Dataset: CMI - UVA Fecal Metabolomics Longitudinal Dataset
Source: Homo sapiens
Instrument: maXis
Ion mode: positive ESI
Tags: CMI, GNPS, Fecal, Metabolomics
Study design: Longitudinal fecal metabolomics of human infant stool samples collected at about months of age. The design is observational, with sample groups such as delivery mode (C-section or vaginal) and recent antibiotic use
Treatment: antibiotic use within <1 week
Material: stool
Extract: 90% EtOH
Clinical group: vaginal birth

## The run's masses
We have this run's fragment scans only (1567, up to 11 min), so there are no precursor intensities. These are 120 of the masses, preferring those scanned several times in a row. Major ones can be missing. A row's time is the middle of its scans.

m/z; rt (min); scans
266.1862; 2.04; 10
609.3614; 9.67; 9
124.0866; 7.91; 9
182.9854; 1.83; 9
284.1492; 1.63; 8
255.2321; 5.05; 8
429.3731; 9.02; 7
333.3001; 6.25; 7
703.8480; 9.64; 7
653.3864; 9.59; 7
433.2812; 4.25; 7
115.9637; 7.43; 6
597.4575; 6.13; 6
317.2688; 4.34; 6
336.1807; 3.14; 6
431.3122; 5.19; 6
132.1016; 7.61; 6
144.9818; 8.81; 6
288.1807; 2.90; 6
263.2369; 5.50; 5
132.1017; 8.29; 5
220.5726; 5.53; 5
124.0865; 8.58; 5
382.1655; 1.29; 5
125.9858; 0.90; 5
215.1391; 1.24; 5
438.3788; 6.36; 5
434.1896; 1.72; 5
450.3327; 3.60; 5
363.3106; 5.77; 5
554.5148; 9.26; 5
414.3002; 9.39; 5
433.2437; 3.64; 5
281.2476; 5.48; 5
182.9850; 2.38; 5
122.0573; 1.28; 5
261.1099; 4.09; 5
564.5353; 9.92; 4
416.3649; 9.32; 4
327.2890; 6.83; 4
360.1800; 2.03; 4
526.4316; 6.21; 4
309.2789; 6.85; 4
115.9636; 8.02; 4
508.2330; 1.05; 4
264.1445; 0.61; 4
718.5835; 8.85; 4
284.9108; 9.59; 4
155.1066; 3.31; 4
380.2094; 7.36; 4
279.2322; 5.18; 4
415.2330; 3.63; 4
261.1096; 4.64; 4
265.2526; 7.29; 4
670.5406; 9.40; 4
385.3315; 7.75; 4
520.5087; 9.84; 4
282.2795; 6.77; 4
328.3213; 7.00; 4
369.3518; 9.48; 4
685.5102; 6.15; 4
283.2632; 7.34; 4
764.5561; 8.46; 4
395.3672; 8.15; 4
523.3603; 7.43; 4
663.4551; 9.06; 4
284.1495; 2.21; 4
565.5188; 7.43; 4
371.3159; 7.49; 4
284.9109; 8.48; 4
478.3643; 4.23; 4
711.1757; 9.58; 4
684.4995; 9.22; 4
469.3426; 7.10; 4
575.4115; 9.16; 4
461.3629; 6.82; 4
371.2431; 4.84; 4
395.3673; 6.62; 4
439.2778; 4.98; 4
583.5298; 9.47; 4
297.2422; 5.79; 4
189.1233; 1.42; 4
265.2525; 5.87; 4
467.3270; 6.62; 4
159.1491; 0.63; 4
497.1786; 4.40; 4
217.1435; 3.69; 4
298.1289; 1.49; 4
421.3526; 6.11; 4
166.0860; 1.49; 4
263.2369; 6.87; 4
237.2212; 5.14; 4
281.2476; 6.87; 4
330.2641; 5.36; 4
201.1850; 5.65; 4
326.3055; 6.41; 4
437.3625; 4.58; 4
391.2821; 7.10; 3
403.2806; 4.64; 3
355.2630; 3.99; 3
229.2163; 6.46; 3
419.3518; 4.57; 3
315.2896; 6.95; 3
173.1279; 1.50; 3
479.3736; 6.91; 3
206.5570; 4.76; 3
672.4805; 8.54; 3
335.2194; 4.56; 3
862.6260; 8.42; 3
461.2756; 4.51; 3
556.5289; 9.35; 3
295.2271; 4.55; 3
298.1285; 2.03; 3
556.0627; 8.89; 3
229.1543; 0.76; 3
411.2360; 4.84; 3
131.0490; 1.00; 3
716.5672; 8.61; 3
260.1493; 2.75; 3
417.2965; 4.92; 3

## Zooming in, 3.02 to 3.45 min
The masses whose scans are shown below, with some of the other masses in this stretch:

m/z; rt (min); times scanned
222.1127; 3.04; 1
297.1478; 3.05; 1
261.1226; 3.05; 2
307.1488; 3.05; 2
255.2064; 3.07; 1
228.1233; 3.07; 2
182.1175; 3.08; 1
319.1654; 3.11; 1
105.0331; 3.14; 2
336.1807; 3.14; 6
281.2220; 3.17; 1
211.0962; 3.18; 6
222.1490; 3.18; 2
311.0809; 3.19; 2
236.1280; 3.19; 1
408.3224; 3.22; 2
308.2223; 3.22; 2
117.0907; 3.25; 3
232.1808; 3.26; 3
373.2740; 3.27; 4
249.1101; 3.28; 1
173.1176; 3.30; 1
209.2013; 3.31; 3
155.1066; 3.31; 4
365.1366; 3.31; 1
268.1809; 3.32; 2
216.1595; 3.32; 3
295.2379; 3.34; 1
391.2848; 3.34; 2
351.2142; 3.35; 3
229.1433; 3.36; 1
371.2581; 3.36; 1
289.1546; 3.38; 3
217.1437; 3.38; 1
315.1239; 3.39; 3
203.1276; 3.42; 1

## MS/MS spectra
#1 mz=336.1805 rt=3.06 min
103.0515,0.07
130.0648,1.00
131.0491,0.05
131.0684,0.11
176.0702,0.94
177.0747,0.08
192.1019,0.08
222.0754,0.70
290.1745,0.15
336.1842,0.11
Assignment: Ion C18H26NO5+, likely [M+H]+ of C18H25NO5; structure open. (p = 0.96).
Possible structures for C18H25NO5 [M+H]+ (probability): CCCCCC(=O)CC(NC(Cc1ccccc1)C(=O)O)C(=O)O (in silico), p=0.17 | something else, p=0.83
Peaks: 130.0648: C9H8N+ | 131.0491: C9H7O+ | 176.0702: C10H10NO2+ | 192.1019: C11H14NO2+ | 222.0754: C11H12NO4+ | 290.1745: C17H24NO3+ (loss of CH2O2)

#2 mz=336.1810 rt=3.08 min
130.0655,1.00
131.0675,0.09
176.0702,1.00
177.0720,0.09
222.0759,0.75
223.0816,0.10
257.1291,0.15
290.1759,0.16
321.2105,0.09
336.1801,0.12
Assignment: Ion C18H26NO5+, likely [M+H]+ of C18H25NO5; structure open. (p = 0.95). Likely class: Carboxylic acids and derivatives.
Possible structures for C18H25NO5 [M+H]+ (probability): CCCCCC(=O)CC(NC(Cc1ccccc1)C(=O)O)C(=O)O (in silico), p=0.17 | something else, p=0.83
Peaks: 130.0655: C9H8N+ | 176.0702: C10H10NO2+ | 222.0759: C11H12NO4+ | 336.1801: C18H26NO5+ (precursor)

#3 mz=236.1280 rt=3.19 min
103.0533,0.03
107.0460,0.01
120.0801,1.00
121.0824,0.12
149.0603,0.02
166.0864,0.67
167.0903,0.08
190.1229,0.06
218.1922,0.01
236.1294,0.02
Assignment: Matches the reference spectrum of Phe-C4:0. Formula C13H17NO3, ion [M+H]+, structure CCCC(=O)NC(Cc1ccccc1)C(=O)O. Isomers are not excluded.
Peaks: 103.0533: C8H7+ | 120.0801: C8H10N+ phenylalanine immonium | 149.0603: C9H9O2+ from *C(Cc1ccccc1)C(=O)O | 166.0864: C9H12NO2+ from *NC(Cc1ccccc1)C(=O)O | 190.1229: C12H16NO+ (loss of CH2O2) | 236.1294: C13H18NO3+ (precursor)

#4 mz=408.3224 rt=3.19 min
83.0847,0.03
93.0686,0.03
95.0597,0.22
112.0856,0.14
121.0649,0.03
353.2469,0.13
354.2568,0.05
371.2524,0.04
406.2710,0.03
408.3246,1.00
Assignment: By mass alone: 121.0649 C8H9O+, 95.0597 C5H7N2+.

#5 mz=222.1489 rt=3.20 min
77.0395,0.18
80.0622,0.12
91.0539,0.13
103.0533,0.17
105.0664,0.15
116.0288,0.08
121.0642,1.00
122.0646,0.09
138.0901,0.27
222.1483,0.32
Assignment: Composition C13H20NO2+; not identified further. (p = 0.99).
Peaks: 91.0539: C7H7+ | 103.0533: C8H7+ | 121.0642: C8H9O+ | 222.1483: C13H20NO2+ (precursor)

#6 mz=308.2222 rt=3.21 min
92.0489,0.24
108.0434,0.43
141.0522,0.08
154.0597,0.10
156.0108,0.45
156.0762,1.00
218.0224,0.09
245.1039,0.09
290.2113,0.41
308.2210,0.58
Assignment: Ion C18H30NO3+, likely [M+H]+ of C18H29NO3; structure open.

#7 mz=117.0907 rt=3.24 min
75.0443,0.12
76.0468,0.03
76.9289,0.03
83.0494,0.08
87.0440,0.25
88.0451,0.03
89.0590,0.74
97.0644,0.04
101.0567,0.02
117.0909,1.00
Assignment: Ion C6H13O2+, likely [M+H]+ of C6H12O2; structure open. (p = 0.98).
Possible structures for C6H12O2 [M+H]+ (probability): hexanoate, CCCCCC(=O)O, p=0.37 | 4-Methylvaleric acid, CC(C)CCC(=O)O, p=0.07 | 2-Methylvaleric Acid, CCCC(C)C(=O)O, p=0.04 | 2,2-dimethylbutyric acid, CCC(C)(C)C(=O)O, p=0.03 | 2-ethylbutyric acid, CCC(CC)C(=O)O, p=0.03 | something else, p=0.46
Peaks: 75.0443: C3H7O2+ (loss of C3H6) | 83.0494: C5H7O+ | 87.0440: C4H7O2+ (loss of C2H6) | 89.0590: C4H9O2+ (loss of C2H4) | 117.0909: C6H13O2+ (precursor)

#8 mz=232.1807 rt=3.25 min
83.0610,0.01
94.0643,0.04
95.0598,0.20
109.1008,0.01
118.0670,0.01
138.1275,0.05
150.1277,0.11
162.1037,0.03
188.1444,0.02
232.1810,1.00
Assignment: Ion C14H22N3+, likely [M+H]+ of C14H21N3; structure open. (p = 0.81).
Peaks: 83.0610: C4H7N2+ | 94.0643: C6H8N+ | 95.0598: C5H7N2+ | 109.1008: C8H13+ | 138.1275: C9H16N+ (loss of C5H6N2) | 150.1277: C10H16N+ (loss of C4H6N2) | 232.1810: C14H22N3+ (precursor)

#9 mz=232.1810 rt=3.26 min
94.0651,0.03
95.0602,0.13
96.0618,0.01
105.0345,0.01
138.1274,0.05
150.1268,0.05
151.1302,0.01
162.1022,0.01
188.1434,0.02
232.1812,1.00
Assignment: Ion C14H22N3+, likely [M+H]+ of C14H21N3; structure open. (p = 0.82).
Peaks: 94.0651: C6H8N+ | 95.0602: C5H7N2+ | 138.1274: C9H16N+ (loss of C5H6N2) | 150.1268: C10H16N+ (loss of C4H6N2) | 162.1022: C9H12N3+ (loss of C5H10) | 188.1434: C13H18N+ (loss of CH4N2) | 232.1812: C14H22N3+ (precursor)

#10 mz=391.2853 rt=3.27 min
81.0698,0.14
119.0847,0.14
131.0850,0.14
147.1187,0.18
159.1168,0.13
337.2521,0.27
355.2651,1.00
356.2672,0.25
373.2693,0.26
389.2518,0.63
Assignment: Composition C24H39O4+; not identified further.

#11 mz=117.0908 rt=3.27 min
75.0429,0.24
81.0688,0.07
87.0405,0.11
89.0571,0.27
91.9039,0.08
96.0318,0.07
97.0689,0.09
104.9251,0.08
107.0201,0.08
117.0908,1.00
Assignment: Composition C6H13O2+; not identified further. A better scan would help confirm this.

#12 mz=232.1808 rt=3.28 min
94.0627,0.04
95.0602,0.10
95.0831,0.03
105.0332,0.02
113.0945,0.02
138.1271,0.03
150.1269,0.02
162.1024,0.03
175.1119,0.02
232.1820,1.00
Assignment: By mass alone: 162.1024 C9H12N3+, 138.1271 C9H16N+, 95.0602 C5H7N2+.

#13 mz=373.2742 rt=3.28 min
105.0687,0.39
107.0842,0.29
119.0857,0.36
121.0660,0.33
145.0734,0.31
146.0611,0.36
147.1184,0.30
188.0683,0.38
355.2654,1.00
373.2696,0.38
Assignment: Composition C24H37O3+; not identified further. A better scan would help confirm this.

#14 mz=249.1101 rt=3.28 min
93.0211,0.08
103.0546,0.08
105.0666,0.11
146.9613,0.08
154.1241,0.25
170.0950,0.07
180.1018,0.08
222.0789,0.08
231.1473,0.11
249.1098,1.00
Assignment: Best ion formula, uncertain: C12H18NaO4+. A better scan would help confirm this.

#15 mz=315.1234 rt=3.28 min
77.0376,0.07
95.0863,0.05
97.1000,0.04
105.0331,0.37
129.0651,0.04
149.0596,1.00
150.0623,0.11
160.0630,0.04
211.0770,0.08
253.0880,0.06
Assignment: [M+H]+ of C18H18O5; probably Diethylene glycol dibenzoate, O=C(OCCOCCOC(=O)c1ccccc1)c1ccccc1 or a near isomer. (p = 0.83).
Possible structures for C18H18O5 [M+H]+ (probability): Diethylene glycol dibenzoate, O=C(OCCOCCOC(=O)c1ccccc1)c1ccccc1, p=0.43 | something else, p=0.57
Peaks: 77.0376: C6H5+ | 95.0863: C7H11+ | 105.0331: C7H5O+ | 149.0596: C9H9O2+

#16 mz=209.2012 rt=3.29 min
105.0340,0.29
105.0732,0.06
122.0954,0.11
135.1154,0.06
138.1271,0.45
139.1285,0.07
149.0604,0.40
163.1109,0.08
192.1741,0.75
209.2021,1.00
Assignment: Best ion formula, uncertain: C13H25N2+. This spectrum alone may not be enough to confirm it. (p = 0.79).
Peaks: 122.0954: C8H12N+ (loss of C5H13N) | 138.1271: C9H16N+ (loss of C4H9N) | 192.1741: C13H22N+ (loss of NH3) | 209.2021: C13H25N2+ (precursor)

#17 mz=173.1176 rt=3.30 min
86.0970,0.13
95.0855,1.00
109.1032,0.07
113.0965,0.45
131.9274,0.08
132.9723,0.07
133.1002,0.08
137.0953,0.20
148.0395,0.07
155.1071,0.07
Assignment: Precursor loses 2 H2O to 137.0953, C2H4O2 to 113.0965. By mass alone: 95.0855 C7H11+.

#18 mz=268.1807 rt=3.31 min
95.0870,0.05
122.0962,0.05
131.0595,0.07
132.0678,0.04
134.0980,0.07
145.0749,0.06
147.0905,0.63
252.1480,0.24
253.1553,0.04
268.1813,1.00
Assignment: Composition C17H22N3+; not identified further. (p = 0.98).
Peaks: 122.0962: C8H12N+ | 131.0595: C8H7N2+ | 145.0749: C9H9N2+ | 147.0905: C9H11N2+ | 268.1813: C17H22N3+ (precursor)

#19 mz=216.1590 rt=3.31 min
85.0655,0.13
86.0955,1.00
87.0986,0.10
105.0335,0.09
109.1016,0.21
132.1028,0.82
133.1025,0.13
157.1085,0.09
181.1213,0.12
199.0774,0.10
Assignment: Composition C11H22NO3+; not identified further. (p = 0.90).
Peaks: 85.0655: C5H9O+ | 86.0955: C5H12N+ | 105.0335: C7H5O+ | 109.1016: C8H13+ | 181.1213: C11H17O2+ (loss of H2O + NH3)

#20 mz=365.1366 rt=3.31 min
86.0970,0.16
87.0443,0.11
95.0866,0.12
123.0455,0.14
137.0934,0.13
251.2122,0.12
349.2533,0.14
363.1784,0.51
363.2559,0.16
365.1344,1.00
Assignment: By mass alone: 87.0443 C4H7O2+.

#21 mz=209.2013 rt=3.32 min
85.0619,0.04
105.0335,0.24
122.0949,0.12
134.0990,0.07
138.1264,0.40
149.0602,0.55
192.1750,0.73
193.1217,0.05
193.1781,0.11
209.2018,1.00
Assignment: Best ion formula, uncertain: C13H25N2+. This spectrum alone may not be enough to confirm it.

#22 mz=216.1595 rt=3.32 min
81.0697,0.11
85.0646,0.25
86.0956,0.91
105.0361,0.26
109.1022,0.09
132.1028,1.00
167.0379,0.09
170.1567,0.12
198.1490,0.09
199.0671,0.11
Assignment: Ion C11H22NO3+, likely [M+H]+ of C11H21NO3; structure open.

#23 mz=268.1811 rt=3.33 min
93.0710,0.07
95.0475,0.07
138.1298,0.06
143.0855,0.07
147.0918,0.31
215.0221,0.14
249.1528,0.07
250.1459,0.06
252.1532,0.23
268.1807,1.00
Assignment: [M]+ of C17H22N3; best candidate, uncertain: Auramine, CN(C)c1ccc(C(N)=C2C=CC(=[N+](C)C)C=C2)cc1.

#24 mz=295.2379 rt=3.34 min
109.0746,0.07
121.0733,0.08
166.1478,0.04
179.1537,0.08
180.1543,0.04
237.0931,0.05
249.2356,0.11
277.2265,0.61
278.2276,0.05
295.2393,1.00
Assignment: Composition C17H31N2O2+; not identified further. (p = 0.92).
Peaks: 179.1537: C11H19N2+ | 277.2265: C17H29N2O+ (loss of H2O) | 295.2393: C17H31N2O2+ (precursor)

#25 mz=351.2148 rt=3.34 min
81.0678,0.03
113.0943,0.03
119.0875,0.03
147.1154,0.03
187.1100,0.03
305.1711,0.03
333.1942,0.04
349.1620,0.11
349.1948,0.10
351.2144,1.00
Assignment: Best ion formula, uncertain: C18H32NaO5+. A better scan would help confirm this.

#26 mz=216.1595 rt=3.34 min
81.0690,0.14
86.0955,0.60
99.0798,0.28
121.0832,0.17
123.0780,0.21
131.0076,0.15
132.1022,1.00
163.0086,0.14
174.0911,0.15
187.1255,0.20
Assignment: Ion C11H22NO3+, likely [M+H]+ of C11H21NO3; structure open.

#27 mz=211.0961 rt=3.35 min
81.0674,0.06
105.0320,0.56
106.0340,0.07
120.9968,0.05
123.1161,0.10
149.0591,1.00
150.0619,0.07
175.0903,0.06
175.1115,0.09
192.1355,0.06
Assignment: Best ion formula, uncertain: C11H15O4+. (p = 0.58).
Possible structures for C11H14O4 [M+H]+ (probability): 2-(2-Hydroxyethoxy)ethyl benzoate, O=C(OCCOCCO)c1ccccc1, p=0.39 | something else, p=0.61
Peaks: 123.1161: C9H15+ (loss of C2O4) | 149.0591: C9H9O2+ (loss of C2H6O2)

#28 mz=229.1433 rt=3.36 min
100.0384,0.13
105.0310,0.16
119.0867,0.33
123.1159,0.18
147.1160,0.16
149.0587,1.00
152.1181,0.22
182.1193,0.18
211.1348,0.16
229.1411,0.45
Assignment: Best ion formula, uncertain: C12H21O4+.

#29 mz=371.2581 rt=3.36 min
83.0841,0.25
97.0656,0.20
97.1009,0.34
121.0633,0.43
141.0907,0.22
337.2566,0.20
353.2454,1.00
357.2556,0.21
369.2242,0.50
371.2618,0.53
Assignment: By mass alone: 141.0907 C8H13O2+, 97.1009 C7H13+.

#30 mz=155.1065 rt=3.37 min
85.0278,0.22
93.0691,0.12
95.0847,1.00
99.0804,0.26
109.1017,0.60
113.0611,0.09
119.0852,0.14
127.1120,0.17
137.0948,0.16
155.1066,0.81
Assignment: Ion C9H15O2+, likely [M+H]+ of C9H14O2; structure open. (p = 0.90).
Possible structures for C9H14O2 [M+H]+ (probability): 5-pent-1-enyloxolan-2-one, CCCC=CC1CCC(=O)O1, p=0.14 | 5-(3-methylbut-1-enyl)oxolan-2-one, CC(C)C=CC1CCC(=O)O1, p=0.04 | something else, p=0.82
Peaks: 85.0278: C4H5O2+ (loss of C5H10) | 93.0691: C7H9+ (loss of C2H6O2) | 95.0847: C7H11+ (loss of C2H4O2) | 99.0804: C6H11O+ (loss of C3H4O) | 109.1017: C8H13+ (loss of CH2O2) | 119.0852: C9H11+ (loss of 2 H2O) | 127.1120: C8H15O+ (loss of CO) | 155.1066: C9H15O2+ (precursor)

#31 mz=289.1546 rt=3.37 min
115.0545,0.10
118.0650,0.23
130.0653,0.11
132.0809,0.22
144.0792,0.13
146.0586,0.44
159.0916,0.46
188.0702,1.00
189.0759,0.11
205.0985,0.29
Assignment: [M+H]+ of C16H20N2O3; probably Trp-C5:0, CCCCC(=O)NC(Cc1c[nH]c2ccccc12)C(=O)O or a near isomer. (p = 0.87). Likely class: Carboxylic acids and derivatives.
Possible structures for C16H20N2O3 [M+H]+ (probability): Trp-C5:0, CCCCC(=O)NC(Cc1c[nH]c2ccccc12)C(=O)O, p=0.18 | 3-(1H-indol-3-yl)-2-(3-methylbutanoylamino)propanoic acid, CC(C)CC(=O)NC(Cc1c[nH]c2ccccc12)C(=O)O (in silico), p=0.09 | N-(2-methylbutanoyl)-tryptophan, CCC(C)C(=O)NC(Cc1c[nH]c2ccccc12)C(=O)O, p=0.05 | something else, p=0.68
Peaks: 115.0545: C9H7+ | 118.0650: C8H8N+ | 130.0653: C9H8N+ | 132.0809: C9H10N+ | 159.0916: C10H11N2+ | 188.0702: C11H10NO2+

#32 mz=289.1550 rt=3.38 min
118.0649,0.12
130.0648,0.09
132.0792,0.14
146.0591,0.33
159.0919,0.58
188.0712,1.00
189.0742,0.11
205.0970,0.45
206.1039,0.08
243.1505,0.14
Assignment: [M+H]+ of C16H20N2O3; probably Trp-C5:0, CCCCC(=O)NC(Cc1c[nH]c2ccccc12)C(=O)O or a near isomer. (p = 0.88).
Possible structures for C16H20N2O3 [M+H]+ (probability): Trp-C5:0, CCCCC(=O)NC(Cc1c[nH]c2ccccc12)C(=O)O, p=0.18 | 3-(1H-indol-3-yl)-2-(3-methylbutanoylamino)propanoic acid, CC(C)CC(=O)NC(Cc1c[nH]c2ccccc12)C(=O)O (in silico), p=0.09 | N-(2-methylbutanoyl)-tryptophan, CCC(C)C(=O)NC(Cc1c[nH]c2ccccc12)C(=O)O, p=0.05 | something else, p=0.68
Peaks: 118.0649: C8H8N+ | 130.0648: C9H8N+ | 146.0591: C9H8NO+ | 159.0919: C10H11N2+ | 188.0712: C11H10NO2+ | 205.0970: C11H13N2O2+ (loss of C5H8O)

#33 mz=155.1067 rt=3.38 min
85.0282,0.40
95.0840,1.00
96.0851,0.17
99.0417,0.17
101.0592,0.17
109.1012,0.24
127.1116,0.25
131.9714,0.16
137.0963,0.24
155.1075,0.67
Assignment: Composition C9H15O2+; not identified further. A better scan would help confirm this.

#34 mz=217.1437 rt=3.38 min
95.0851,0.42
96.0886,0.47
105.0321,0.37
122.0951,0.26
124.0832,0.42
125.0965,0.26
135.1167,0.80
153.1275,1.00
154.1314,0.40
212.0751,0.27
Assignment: Precursor loses CH2O2 + H2O to 153.1275. By mass alone: 153.1275 C10H17O+, 95.0851 C7H11+.

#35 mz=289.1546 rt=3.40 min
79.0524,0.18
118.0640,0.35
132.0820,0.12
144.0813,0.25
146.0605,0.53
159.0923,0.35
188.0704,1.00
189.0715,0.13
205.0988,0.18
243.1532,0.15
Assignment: [M+H]+ of C16H20N2O3; probably Trp-C5:0, CCCCC(=O)NC(Cc1c[nH]c2ccccc12)C(=O)O or a near isomer. (p = 0.74).
Possible structures for C16H20N2O3 [M+H]+ (probability): Trp-C5:0, CCCCC(=O)NC(Cc1c[nH]c2ccccc12)C(=O)O, p=0.21 | 3-(1H-indol-3-yl)-2-(3-methylbutanoylamino)propanoic acid, CC(C)CC(=O)NC(Cc1c[nH]c2ccccc12)C(=O)O (in silico), p=0.04 | CC(C)(C)C(=O)NC(Cc1c[nH]c2ccccc12)C(=O)O, p=0.03 | N-(2-methylbutanoyl)-tryptophan, CCC(C)C(=O)NC(Cc1c[nH]c2ccccc12)C(=O)O, p=0.03 | something else, p=0.69
Peaks: 118.0640: C8H8N+ | 144.0813: C10H10N+ | 146.0605: C9H8NO+ | 159.0923: C10H11N2+ | 188.0704: C11H10NO2+

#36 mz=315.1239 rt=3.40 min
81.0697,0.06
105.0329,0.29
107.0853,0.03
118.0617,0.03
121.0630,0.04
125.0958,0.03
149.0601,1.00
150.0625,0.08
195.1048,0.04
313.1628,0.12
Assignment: [M+H]+ of C18H18O5; probably Diethylene glycol dibenzoate, O=C(OCCOCCOC(=O)c1ccccc1)c1ccccc1 or a near isomer. (p = 0.83).
Possible structures for C18H18O5 [M+H]+ (probability): Diethylene glycol dibenzoate, O=C(OCCOCCOC(=O)c1ccccc1)c1ccccc1, p=0.43 | something else, p=0.57
Peaks: 81.0697: C6H9+ | 105.0329: C7H5O+ | 149.0601: C9H9O2+

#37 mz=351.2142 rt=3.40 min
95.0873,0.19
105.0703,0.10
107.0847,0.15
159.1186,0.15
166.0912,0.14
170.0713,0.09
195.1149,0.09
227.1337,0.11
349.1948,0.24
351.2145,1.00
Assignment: Best ion formula, uncertain: C18H32NaO5+. A better scan would help confirm this.

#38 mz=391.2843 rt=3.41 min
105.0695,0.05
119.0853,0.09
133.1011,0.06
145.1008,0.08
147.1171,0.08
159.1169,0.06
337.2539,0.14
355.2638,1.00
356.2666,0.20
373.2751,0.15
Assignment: Composition C24H39O4+; not identified further.

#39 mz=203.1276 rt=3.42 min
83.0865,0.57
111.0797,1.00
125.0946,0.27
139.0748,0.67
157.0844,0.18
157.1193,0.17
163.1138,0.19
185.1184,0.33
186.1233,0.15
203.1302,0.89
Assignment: Precursor loses C2H6O to 157.0844.

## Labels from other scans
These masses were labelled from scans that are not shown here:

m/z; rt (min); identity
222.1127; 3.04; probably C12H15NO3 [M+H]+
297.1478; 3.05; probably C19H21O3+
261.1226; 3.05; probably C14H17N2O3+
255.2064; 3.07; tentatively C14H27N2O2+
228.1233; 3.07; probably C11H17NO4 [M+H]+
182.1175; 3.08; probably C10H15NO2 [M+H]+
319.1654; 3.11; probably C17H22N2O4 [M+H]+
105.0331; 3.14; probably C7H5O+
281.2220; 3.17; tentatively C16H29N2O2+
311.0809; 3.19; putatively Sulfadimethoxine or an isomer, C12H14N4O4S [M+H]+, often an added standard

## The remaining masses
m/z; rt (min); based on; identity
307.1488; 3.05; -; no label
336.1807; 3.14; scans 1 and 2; probably C18H25NO5 [M+H]+
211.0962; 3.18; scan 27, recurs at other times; tentatively C11H15O4+ (perhaps background, or a peak's tail)
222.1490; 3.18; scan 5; C13H20NO2+
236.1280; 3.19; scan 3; putatively Phe-C4:0, C13H17NO3 [M+H]+
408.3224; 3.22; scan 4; no label
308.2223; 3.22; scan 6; probably C18H29NO3 [M+H]+
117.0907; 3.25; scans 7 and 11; probably C6H12O2 [M+H]+
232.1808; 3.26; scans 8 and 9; probably C14H21N3 [M+H]+
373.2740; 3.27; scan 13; probably C24H37O3+
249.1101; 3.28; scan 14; tentatively C12H18NaO4+
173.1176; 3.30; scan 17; no label
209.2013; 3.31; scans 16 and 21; tentatively C13H25N2+
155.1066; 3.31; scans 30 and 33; probably C9H14O2 [M+H]+
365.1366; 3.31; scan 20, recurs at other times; no label (perhaps background, or a peak's tail)
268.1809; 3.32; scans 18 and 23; tentatively Auramine, C17H22N3 [M]+, usually a lab contaminant
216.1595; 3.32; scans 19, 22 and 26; probably C11H21NO3 [M+H]+
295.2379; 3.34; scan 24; C17H31N2O2+
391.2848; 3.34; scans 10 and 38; probably C24H39O4+
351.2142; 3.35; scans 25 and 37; tentatively C18H32NaO5+
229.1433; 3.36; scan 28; tentatively C12H21O4+
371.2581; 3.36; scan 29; no label
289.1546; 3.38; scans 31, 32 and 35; likely Trp-C5:0 or an isomer, C16H20N2O3 [M+H]+
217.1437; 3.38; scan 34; no label
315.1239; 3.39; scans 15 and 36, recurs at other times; likely Diethylene glycol dibenzoate or an isomer, C18H18O5 [M+H]+, usually a lab contaminant (perhaps background, or a peak's tail)
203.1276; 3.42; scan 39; no label